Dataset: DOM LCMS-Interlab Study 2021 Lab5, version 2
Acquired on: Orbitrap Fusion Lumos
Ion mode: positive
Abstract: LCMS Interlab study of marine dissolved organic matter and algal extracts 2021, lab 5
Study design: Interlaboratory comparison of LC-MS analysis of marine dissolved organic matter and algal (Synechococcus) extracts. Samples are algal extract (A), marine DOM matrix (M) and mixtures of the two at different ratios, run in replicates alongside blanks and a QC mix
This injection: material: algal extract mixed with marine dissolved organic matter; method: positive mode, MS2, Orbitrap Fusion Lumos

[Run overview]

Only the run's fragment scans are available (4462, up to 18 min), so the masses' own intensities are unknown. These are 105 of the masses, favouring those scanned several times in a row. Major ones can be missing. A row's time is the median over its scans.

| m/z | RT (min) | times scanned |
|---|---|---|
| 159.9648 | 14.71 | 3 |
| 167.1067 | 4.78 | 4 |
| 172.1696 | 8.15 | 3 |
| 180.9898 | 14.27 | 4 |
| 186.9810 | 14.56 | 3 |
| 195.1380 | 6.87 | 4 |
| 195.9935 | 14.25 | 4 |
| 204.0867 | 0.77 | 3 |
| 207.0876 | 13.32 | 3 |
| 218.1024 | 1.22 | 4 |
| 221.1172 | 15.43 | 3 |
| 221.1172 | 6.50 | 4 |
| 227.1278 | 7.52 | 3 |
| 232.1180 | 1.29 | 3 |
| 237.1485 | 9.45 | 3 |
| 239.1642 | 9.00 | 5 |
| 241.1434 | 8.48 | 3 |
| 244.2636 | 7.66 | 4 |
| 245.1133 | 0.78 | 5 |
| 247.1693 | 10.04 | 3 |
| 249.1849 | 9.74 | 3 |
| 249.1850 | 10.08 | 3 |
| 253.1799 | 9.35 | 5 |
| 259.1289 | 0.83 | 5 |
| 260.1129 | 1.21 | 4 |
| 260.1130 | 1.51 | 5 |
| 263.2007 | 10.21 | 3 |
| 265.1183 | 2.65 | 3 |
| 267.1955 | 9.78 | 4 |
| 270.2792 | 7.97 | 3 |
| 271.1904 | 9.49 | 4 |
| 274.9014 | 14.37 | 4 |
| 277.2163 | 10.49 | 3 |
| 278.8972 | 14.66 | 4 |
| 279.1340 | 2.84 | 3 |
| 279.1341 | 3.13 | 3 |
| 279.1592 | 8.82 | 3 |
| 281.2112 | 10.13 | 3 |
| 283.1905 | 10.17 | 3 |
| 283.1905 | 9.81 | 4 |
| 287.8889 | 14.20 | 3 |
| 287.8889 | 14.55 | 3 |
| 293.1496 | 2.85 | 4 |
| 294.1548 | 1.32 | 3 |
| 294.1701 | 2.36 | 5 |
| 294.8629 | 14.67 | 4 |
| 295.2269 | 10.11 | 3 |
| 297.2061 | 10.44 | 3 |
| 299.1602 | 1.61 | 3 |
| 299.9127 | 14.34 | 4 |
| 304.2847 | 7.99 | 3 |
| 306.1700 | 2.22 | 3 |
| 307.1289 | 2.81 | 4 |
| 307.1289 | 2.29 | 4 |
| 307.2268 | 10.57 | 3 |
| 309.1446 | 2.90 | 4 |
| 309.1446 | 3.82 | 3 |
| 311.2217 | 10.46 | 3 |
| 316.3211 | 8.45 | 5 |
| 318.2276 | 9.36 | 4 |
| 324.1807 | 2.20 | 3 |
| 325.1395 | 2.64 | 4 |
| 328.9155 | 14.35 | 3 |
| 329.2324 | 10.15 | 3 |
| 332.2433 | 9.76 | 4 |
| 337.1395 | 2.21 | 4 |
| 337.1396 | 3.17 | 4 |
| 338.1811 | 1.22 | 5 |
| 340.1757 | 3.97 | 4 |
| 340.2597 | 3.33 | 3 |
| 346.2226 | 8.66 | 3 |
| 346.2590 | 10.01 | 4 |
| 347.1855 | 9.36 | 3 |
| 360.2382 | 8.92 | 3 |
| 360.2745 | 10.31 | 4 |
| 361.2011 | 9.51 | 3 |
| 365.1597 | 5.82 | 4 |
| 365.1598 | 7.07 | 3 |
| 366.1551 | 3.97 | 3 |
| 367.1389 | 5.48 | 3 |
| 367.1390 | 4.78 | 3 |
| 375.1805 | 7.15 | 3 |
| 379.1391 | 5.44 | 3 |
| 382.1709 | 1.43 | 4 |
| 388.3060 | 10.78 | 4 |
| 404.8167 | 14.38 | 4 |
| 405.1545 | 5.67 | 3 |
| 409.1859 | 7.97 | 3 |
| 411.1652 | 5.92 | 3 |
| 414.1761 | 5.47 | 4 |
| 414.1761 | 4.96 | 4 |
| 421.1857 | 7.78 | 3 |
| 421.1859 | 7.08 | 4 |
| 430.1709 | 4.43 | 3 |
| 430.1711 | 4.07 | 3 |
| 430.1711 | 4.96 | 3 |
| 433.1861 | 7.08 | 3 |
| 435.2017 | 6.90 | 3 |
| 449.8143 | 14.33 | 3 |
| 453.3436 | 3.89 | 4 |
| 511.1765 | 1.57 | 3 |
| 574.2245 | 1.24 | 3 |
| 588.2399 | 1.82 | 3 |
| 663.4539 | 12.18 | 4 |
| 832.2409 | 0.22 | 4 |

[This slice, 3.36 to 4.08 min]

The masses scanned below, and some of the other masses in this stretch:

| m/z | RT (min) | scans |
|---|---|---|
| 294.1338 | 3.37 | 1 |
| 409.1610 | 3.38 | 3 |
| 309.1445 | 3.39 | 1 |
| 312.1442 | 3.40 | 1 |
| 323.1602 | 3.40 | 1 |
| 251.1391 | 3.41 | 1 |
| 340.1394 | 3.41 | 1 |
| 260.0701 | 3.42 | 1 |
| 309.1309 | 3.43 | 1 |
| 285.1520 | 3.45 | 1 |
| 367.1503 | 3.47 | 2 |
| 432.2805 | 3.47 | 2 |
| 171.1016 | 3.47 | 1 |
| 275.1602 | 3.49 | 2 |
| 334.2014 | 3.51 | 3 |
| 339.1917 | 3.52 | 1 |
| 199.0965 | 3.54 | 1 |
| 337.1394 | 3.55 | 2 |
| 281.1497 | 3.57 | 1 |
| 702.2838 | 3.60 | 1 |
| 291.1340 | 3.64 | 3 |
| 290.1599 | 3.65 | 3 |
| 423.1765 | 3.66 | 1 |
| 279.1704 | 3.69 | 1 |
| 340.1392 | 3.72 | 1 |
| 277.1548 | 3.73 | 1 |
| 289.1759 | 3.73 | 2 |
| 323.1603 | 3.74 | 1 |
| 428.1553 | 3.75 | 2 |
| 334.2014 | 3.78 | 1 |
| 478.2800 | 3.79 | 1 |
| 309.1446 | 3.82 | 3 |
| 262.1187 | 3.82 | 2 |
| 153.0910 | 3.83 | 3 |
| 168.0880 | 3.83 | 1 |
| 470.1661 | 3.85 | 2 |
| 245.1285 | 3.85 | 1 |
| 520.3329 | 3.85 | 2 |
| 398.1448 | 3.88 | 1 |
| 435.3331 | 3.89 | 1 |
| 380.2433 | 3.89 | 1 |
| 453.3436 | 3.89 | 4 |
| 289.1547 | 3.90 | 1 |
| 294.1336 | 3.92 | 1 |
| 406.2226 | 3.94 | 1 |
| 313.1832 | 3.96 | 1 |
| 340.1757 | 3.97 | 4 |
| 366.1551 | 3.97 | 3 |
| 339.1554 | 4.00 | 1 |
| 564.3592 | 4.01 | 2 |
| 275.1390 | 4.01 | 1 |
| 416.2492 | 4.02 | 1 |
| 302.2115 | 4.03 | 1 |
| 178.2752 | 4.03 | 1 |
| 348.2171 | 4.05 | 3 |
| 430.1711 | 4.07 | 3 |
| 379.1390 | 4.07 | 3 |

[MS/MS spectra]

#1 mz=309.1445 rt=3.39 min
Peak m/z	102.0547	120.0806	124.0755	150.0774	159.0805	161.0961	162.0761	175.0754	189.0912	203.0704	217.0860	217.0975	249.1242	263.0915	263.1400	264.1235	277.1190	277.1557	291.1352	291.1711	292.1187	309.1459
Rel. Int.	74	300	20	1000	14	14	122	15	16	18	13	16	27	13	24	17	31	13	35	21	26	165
Tentative composition C15H21N2O5+.

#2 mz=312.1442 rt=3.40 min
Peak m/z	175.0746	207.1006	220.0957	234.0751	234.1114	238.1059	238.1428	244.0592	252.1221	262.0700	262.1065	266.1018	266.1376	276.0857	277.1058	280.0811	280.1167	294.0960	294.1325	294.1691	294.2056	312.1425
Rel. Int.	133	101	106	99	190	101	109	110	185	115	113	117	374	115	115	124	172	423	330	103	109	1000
C15H22NO6+; most likely C15H21NO6 as [M+H]+. No structure assigned.
Fragment ions: m/z 312.1425 C15H22NO6+ precursor; m/z 294.1325 C15H20NO5+ (H2O lost); m/z 280.1167 C14H18NO5+ (CH4O lost); m/z 277.1058 C15H17O5+ (H2O + NH3 lost); m/z 266.1376 C14H20NO4+ (CH2O2 lost); m/z 266.1018 C13H16NO5+ (C2H6O lost); m/z 262.1065 C14H16NO4+; m/z 252.1221 C13H18NO4+ (C2H4O2 lost); m/z 238.1428 C13H20NO3+ (C2H2O3 lost); m/z 238.1059 C12H16NO4+ (C3H6O2 lost); m/z 234.1114 C13H16NO3+ (C2H6O3 lost); m/z 234.0751 C12H12NO4+; m/z 220.0957 C12H14NO3+ (C3H8O3 lost); m/z 207.1006 C12H15O3+; m/z 175.0746 C11H11O2+
Candidates for C15H21NO6 [M+H]+, with the chance of each: Domoic acid, CC(=CC=CC(C)C(=O)O)C1CNC(C(=O)O)C1CC(=O)O: 0.21; not listed: 0.79

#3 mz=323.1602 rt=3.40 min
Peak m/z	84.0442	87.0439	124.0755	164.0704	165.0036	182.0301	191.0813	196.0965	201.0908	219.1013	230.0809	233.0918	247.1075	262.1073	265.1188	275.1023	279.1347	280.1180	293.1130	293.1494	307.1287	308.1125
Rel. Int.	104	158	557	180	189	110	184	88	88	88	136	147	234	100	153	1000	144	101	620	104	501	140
Tentative composition C16H23N2O5+.
Fragment ions: m/z 307.1287 C15H19N2O5+ (CH4 lost); m/z 293.1494 C15H21N2O4+ (CH2O lost); m/z 293.1130 C14H17N2O5+ (C2H6 lost); m/z 280.1180 C14H18NO5+ (C2H5N lost); m/z 275.1023 C14H15N2O4+; m/z 262.1073 C14H16NO4+ (C2H7NO lost); m/z 247.1075 C13H15N2O3+ (C3H8O2 lost); m/z 233.0918 C12H13N2O3+ (C4H10O2 lost); m/z 230.0809 C13H12NO3+; m/z 219.1013 C13H15O3+; m/z 201.0908 C13H13O2+; m/z 196.0965 C10H14NO3+; m/z 191.0813 C10H11N2O2+; m/z 164.0704 C9H10NO2+; m/z 124.0755 C7H10NO+; m/z 87.0439 C4H7O2+; m/z 84.0442 C4H6NO+

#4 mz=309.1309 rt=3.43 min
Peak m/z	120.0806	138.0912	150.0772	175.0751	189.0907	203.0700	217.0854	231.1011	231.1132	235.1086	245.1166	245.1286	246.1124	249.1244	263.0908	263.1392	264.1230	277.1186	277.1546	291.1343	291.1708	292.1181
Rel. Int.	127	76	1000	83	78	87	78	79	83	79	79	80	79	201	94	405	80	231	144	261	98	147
By mass alone: 150.0772 C6H8N5+, 138.0912 C8H12NO+, 120.0806 C8H10N+.

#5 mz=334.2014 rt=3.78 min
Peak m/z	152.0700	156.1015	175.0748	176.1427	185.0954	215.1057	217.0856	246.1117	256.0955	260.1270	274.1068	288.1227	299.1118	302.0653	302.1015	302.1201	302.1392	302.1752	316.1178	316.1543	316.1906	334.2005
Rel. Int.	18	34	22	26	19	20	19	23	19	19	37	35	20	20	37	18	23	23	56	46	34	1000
Tentative composition C19H28NO4+.
Fragment ions: m/z 334.2005 C19H28NO4+ precursor; m/z 316.1906 C19H26NO3+ (H2O lost); m/z 302.1752 C18H24NO3+ (CH4O lost); m/z 260.1270 C15H18NO3+ (C4H10O lost); m/z 246.1117 C14H16NO3+ (C5H12O lost); m/z 217.0856 C13H13O3+; m/z 215.1057 C14H15O2+; m/z 185.0954 C13H13O+; m/z 176.1427 C12H18N+; m/z 175.0748 C11H11O2+; m/z 156.1015 C8H14NO2+; m/z 152.0700 C8H10NO2+

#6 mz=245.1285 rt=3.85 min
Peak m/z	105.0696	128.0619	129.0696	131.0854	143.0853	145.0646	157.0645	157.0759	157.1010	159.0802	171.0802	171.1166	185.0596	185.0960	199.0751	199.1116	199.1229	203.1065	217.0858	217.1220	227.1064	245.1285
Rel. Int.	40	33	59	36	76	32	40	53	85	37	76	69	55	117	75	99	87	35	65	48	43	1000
Ion formula C14H17N2O2+; adduct and structure open. This scan alone may not settle the call.
Fragment ions: m/z 245.1285 C14H17N2O2+ precursor; m/z 203.1065 C13H15O2+ (CH2N2 lost); m/z 199.1229 C13H15N2+ (CH2O2 lost); m/z 199.0751 C13H11O2+ (CH6N2 lost); m/z 185.0960 C13H13O+ (CH4N2O lost); m/z 185.0596 C12H9O2+ (C2H8N2 lost); m/z 171.1166 C13H15+ (CH2N2O2 lost); m/z 171.0802 C12H11O+ (C2H6N2O lost); m/z 159.0802 C11H11O+ (C3H6N2O lost); m/z 157.1010 C12H13+ (C2H4N2O2 lost); m/z 157.0759 C10H9N2+ (C4H8O2 lost); m/z 157.0645 C11H9O+ (C3H8N2O lost); m/z 145.0646 C10H9O+; m/z 143.0853 C11H11+; m/z 131.0854 C10H11+; m/z 129.0696 C10H9+; m/z 128.0619 C10H8+•; m/z 105.0696 C8H9+

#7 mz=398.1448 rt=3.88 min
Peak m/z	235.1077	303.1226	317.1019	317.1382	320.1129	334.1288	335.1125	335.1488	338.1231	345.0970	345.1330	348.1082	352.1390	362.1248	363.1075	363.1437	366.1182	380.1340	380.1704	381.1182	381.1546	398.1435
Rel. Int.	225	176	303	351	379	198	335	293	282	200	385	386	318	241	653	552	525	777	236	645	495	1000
Tentative composition C18H24NO9+.
Fragment ions: m/z 398.1435 C18H24NO9+ precursor; m/z 381.1182 C18H21O9+ (NH3 lost); m/z 380.1340 C18H22NO8+ (H2O lost); m/z 366.1182 C17H20NO8+ (CH4O lost); m/z 363.1075 C18H19O8+ (H2O + NH3 lost); m/z 352.1390 C17H22NO7+ (CH2O2 lost); m/z 345.0970 C18H17O7+ (2 H2O + NH3 lost); m/z 338.1231 C16H20NO7+ (C2H4O2 lost); m/z 335.1125 C17H19O7+ (CH5NO2 lost); m/z 320.1129 C16H18NO6+ (C2H6O3 lost); m/z 317.1019 C17H17O6+; m/z 303.1226 C17H19O5+ (CH5NO4 lost)

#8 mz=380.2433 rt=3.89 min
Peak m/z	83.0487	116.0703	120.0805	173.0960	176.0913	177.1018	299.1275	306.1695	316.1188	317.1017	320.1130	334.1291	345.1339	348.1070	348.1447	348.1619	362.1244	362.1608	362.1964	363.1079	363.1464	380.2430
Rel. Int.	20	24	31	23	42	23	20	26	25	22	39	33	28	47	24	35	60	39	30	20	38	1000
Tentative composition C21H34NO5+.

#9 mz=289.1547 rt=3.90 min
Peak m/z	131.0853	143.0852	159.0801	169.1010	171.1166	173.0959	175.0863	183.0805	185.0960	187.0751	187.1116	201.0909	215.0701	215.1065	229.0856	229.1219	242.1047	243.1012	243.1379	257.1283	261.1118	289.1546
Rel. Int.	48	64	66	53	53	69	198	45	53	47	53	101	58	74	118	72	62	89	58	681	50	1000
C16H21N2O3+; most likely C16H20N2O3 as [M+H]+. No structure assigned.
Fragment ions: m/z 289.1546 C16H21N2O3+ precursor; m/z 257.1283 C15H17N2O2+ (CH4O lost); m/z 243.1012 C15H15O3+ (CH6N2 lost); m/z 229.1219 C15H17O2+ (CH4N2O lost); m/z 229.0856 C14H13O3+ (C2H8N2 lost); m/z 215.1065 C14H15O2+ (C2H6N2O lost); m/z 215.0701 C13H11O3+ (C3H10N2 lost); m/z 201.0909 C13H13O2+ (C3H8N2O lost); m/z 187.1116 C13H15O+; m/z 187.0751 C12H11O2+; m/z 185.0960 C13H13O+; m/z 183.0805 C13H11O+; m/z 175.0863 C10H11N2O+; m/z 173.0959 C12H13O+; m/z 171.1166 C13H15+; m/z 169.1010 C13H13+; m/z 159.0801 C11H11O+; m/z 143.0852 C11H11+; m/z 131.0853 C10H11+
Candidates for C16H20N2O3 [M+H]+, with the chance of each: COC(=O)c1ccc(C)cc1C1=NC(C)(C(C)C)C(=O)N1: 0.06; Imazamethabenz methyl (meta), COC(=O)c1cc(C)ccc1C1=NC(C)(C(C)C)C(=O)N1: 0.04; not listed: 0.90

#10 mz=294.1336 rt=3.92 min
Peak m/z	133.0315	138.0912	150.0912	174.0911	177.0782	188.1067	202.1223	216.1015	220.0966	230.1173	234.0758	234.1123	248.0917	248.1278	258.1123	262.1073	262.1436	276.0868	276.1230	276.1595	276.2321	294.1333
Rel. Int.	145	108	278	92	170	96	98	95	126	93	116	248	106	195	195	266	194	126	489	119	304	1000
C15H20NO5+; most likely C15H19NO5 as [M+H]+. No structure assigned.
Fragment ions: m/z 294.1333 C15H20NO5+ precursor; m/z 276.1230 C15H18NO4+ (H2O lost); m/z 262.1073 C14H16NO4+ (CH4O lost); m/z 258.1123 C15H16NO3+ (2 H2O lost); m/z 248.1278 C14H18NO3+ (CH2O2 lost); m/z 248.0917 C13H14NO4+ (C2H6O lost); m/z 234.1123 C13H16NO3+ (C2H4O2 lost); m/z 234.0758 C12H12NO4+ (C3H8O lost); m/z 230.1173 C14H16NO2+ (CH2O2 + H2O lost); m/z 220.0966 C12H14NO3+ (C3H6O2 lost); m/z 216.1015 C13H14NO2+ (C2H6O3 lost); m/z 202.1223 C13H16NO+ (C2H4O4 lost); m/z 188.1067 C12H14NO+; m/z 177.0782 C10H11NO2+•; m/z 174.0911 C11H12NO+; m/z 150.0912 C9H12NO+; m/z 138.0912 C8H12NO+

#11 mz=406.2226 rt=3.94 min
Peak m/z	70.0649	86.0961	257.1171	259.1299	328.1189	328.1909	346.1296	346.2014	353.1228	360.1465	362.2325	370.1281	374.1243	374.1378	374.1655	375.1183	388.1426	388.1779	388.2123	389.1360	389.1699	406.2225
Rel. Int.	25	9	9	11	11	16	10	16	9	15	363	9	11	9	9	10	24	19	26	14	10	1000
C22H32NO6+; most likely C22H31NO6 as [M+H]+. No structure assigned.
Fragment ions: m/z 406.2225 C22H32NO6+ precursor; m/z 362.2325 C21H32NO4+ (CO2 lost); m/z 346.2014 C20H28NO4+ (C2H4O2 lost); m/z 328.1909 C20H26NO3+ (C2H6O3 lost); m/z 70.0649 C4H8N+

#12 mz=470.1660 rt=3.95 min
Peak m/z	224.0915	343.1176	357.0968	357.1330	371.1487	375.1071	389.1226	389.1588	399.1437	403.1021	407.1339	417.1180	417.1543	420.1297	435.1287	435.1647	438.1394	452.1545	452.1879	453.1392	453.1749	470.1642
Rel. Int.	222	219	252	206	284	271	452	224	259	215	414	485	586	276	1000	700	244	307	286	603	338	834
Tentative composition C21H28NO11+.
Fragment ions: m/z 470.1642 C21H28NO11+ precursor; m/z 453.1392 C21H25O11+ (NH3 lost); m/z 452.1545 C21H26NO10+ (H2O lost); m/z 438.1394 C20H24NO10+ (CH4O lost); m/z 435.1287 C21H23O10+ (H2O + NH3 lost); m/z 417.1180 C21H21O9+ (2 H2O + NH3 lost); m/z 407.1339 C20H23O9+ (CH5NO2 lost); m/z 403.1021 C20H19O9+; m/z 389.1226 C20H21O8+; m/z 375.1071 C19H19O8+; m/z 357.1330 C20H21O6+; m/z 357.0968 C19H17O7+; m/z 343.1176 C19H19O6+; m/z 224.0915 C11H14NO4+

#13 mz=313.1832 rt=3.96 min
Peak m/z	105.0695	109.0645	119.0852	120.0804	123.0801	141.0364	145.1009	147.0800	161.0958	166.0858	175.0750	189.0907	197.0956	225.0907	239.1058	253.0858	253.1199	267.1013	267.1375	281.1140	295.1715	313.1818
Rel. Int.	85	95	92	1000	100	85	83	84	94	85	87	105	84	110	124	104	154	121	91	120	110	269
Losses from the precursor: H2O to 295.1715. By mass alone: 123.0801 C8H11O+, 119.0852 C9H11+, 109.0645 C7H9O+, 105.0695 C8H9+.

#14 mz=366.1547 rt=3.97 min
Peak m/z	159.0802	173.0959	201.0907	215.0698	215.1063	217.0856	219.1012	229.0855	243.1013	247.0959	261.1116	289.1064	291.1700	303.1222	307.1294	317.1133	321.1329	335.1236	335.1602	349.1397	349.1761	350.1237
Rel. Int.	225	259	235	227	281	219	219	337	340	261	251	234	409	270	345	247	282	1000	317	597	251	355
Ion formula C18H24NO7+; adduct and structure open.
Fragment ions: m/z 350.1237 C17H20NO7+ (CH4 lost); m/z 321.1329 C17H21O6+ (CH3NO lost); m/z 303.1222 C17H19O5+ (CH5NO2 lost); m/z 289.1064 C16H17O5+ (C2H7NO2 lost); m/z 261.1116 C15H17O4+; m/z 247.0959 C14H15O4+; m/z 243.1013 C15H15O3+; m/z 229.0855 C14H13O3+; m/z 219.1012 C13H15O3+; m/z 217.0856 C13H13O3+; m/z 215.1063 C14H15O2+; m/z 215.0698 C13H11O3+; m/z 201.0907 C13H13O2+; m/z 173.0959 C12H13O+; m/z 159.0802 C11H11O+

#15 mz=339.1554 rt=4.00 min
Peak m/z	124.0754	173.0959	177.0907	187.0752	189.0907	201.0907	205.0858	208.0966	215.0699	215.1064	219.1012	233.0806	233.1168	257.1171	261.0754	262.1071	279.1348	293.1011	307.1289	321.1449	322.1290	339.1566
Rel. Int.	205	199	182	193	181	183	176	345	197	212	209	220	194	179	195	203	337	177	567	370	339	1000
Losses from the precursor: NH3 to 322.1290, H2O to 321.1449, CH4O to 307.1289. By mass alone: 124.0754 C7H10NO+.

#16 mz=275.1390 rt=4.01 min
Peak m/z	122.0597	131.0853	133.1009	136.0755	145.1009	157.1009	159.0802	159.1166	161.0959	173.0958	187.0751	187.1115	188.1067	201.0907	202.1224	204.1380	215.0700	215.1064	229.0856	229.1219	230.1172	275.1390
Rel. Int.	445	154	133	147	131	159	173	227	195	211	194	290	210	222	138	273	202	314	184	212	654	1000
Tentative composition C15H19N2O3+.
Fragment ions: m/z 275.1390 C15H19N2O3+ precursor; m/z 230.1172 C14H16NO2+ (CH3NO lost); m/z 229.0856 C14H13O3+ (CH6N2 lost); m/z 215.1064 C14H15O2+ (CH4N2O lost); m/z 215.0700 C13H11O3+ (C2H8N2 lost); m/z 204.1380 C13H18NO+ (C2HNO2 lost); m/z 202.1224 C13H16NO+ (C2H3NO2 lost); m/z 201.0907 C13H13O2+ (C2H6N2O lost); m/z 188.1067 C12H14NO+ (C3H5NO2 lost); m/z 187.1115 C13H15O+ (C2H4N2O2 lost); m/z 187.0751 C12H11O2+ (C3H8N2O lost); m/z 173.0958 C12H13O+; m/z 161.0959 C11H13O+; m/z 159.1166 C12H15+; m/z 159.0802 C11H11O+; m/z 157.1009 C12H13+; m/z 145.1009 C11H13+; m/z 136.0755 C8H10NO+; m/z 133.1009 C10H13+; m/z 131.0853 C10H11+; m/z 122.0597 C7H8NO+

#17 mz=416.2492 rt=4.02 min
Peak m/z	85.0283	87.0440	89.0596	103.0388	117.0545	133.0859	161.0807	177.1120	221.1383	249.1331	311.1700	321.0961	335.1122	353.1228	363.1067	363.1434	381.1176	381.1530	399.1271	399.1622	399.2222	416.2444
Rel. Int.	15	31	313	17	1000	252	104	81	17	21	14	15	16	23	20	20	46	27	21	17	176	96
[M+NH4]+ of C17H34O10; a weak lead is COC(=O)COCCOCCOCCOCCOCCOCCOCCO or something close to it. Class: Carboxylic acids and derivatives.
Fragment ions: m/z 416.2444 C17H38NO10+ precursor; m/z 399.2222 C17H35O10+ (NH3 lost); m/z 177.1120 C8H17O4+; m/z 161.0807 C7H13O4+; m/z 133.0859 C6H13O3+; m/z 117.0545 C5H9O3+; m/z 89.0596 C4H9O2+
Candidates for C17H34O10 [M+NH4]+, with the chance of each: COC(=O)COCCOCCOCCOCCOCCOCCOCCO: 0.38; not listed: 0.62

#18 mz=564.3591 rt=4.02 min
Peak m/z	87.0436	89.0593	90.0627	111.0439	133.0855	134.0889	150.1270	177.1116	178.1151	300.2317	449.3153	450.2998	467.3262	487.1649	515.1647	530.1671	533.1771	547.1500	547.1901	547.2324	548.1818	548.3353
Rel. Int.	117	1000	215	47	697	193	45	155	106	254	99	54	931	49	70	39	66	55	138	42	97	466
Tentative composition C24H54NO13+. Class: Organooxygen compounds.
Fragment ions: m/z 300.2317 C20H30NO+; m/z 177.1116 C8H17O4+; m/z 150.1270 C10H16N+; m/z 133.0855 C6H13O3+; m/z 111.0439 C6H7O2+; m/z 89.0593 C4H9O2+; m/z 87.0436 C4H7O2+

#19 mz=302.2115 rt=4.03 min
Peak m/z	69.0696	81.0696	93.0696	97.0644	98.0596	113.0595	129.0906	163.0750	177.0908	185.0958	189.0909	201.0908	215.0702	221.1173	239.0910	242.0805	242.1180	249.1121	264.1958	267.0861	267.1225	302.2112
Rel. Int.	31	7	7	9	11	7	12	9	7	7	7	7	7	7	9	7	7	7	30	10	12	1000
By mass alone: 129.0906 C7H13O2+, 113.0595 C6H9O2+, 98.0596 C5H8NO+, 97.0644 C6H9O+, 93.0696 C7H9+, 81.0696 C6H9+, 69.0696 C5H9+.

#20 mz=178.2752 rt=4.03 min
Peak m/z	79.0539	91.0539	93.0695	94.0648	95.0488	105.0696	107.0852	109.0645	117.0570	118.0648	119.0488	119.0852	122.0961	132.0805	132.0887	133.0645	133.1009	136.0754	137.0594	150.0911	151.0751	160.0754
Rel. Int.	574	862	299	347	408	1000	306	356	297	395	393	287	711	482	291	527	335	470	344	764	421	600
No confident match or formula.

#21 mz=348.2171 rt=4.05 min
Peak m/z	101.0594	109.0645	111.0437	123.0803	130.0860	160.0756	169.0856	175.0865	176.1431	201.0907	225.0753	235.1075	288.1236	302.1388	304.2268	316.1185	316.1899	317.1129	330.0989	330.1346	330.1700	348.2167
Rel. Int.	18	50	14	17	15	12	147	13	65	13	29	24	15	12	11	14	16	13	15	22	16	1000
Tentative composition C20H30NO4+.
Fragment ions: m/z 348.2167 C20H30NO4+ precursor; m/z 316.1899 C19H26NO3+ (CH4O lost); m/z 304.2268 C19H30NO2+ (CO2 lost); m/z 201.0907 C13H13O2+; m/z 176.1431 C12H18N+; m/z 169.0856 C9H13O3+; m/z 160.0756 C10H10NO+; m/z 130.0860 C6H12NO2+; m/z 123.0803 C8H11O+; m/z 111.0437 C6H7O2+; m/z 109.0645 C7H9O+; m/z 101.0594 C5H9O2+

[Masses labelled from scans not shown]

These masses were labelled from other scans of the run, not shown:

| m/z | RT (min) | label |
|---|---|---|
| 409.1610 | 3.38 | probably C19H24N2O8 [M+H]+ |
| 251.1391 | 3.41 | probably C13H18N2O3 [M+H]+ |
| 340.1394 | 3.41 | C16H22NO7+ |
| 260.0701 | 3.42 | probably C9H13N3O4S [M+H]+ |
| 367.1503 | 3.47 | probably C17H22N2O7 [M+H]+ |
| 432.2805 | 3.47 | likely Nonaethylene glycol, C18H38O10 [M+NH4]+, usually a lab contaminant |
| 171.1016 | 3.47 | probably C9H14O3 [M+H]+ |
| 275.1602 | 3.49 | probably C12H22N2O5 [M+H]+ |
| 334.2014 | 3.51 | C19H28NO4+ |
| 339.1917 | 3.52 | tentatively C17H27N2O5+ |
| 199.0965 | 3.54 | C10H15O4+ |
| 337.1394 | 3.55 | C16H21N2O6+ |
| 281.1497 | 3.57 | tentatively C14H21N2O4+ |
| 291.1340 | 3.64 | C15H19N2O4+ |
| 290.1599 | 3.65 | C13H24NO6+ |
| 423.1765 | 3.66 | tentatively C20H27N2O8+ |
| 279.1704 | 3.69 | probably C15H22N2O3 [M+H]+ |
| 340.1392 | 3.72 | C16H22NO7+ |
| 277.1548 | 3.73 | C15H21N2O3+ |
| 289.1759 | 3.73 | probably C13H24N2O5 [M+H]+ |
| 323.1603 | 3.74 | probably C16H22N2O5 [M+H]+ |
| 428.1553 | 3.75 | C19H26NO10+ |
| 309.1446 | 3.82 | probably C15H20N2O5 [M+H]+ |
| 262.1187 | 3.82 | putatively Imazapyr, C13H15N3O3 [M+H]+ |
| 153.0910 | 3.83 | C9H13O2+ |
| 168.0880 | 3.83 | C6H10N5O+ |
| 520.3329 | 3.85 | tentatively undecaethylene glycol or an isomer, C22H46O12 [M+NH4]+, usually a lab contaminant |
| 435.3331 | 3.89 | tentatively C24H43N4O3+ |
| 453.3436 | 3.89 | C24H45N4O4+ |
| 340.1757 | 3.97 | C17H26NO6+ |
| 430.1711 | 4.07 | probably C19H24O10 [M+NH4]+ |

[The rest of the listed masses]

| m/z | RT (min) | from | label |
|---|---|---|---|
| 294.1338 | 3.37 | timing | probably [M+H-H2O]+ of the molecule that gives 312.1442 (C15H21NO6) |
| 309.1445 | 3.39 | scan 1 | tentatively C15H21N2O5+ |
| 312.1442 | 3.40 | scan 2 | probably C15H21NO6 [M+H]+ |
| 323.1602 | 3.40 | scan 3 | tentatively C16H23N2O5+ |
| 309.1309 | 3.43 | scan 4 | unlabelled |
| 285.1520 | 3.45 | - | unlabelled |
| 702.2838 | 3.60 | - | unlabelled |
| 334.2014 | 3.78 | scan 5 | tentatively C19H28NO4+ |
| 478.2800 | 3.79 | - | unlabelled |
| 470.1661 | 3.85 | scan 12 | tentatively C21H28NO11+ |
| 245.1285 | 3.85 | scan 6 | probably C14H17N2O2+ |
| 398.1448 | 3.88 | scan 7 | tentatively C18H24NO9+ |
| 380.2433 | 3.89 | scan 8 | tentatively C21H34NO5+ |
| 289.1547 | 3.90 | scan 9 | probably C16H20N2O3 [M+H]+ |
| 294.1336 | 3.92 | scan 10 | probably C15H19NO5 [M+H]+ |
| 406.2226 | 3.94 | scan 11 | probably C22H31NO6 [M+H]+ |
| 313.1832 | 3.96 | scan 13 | unlabelled |
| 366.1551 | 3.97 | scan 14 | C18H24NO7+ |
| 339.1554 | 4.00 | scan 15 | unlabelled |
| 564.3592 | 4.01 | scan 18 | tentatively C24H54NO13+ |
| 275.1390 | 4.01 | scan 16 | tentatively C15H19N2O3+ |
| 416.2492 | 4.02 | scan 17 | tentatively COC(=O)COCCOCCOCCOCCOCCOCCOCCO or an isomer, C17H34O10 [M+NH4]+, usually a lab contaminant |
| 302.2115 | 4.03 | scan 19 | unlabelled |
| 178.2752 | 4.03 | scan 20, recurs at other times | unlabelled (perhaps background, or a peak's tail) |
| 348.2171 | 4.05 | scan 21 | tentatively C20H30NO4+ |
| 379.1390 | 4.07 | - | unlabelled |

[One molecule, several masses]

- At 3.40 min, 2 masses probably come from one molecule, C15H21NO6: 312.1442 [M+H]+ and 294.1338 [M+H-H2O]+.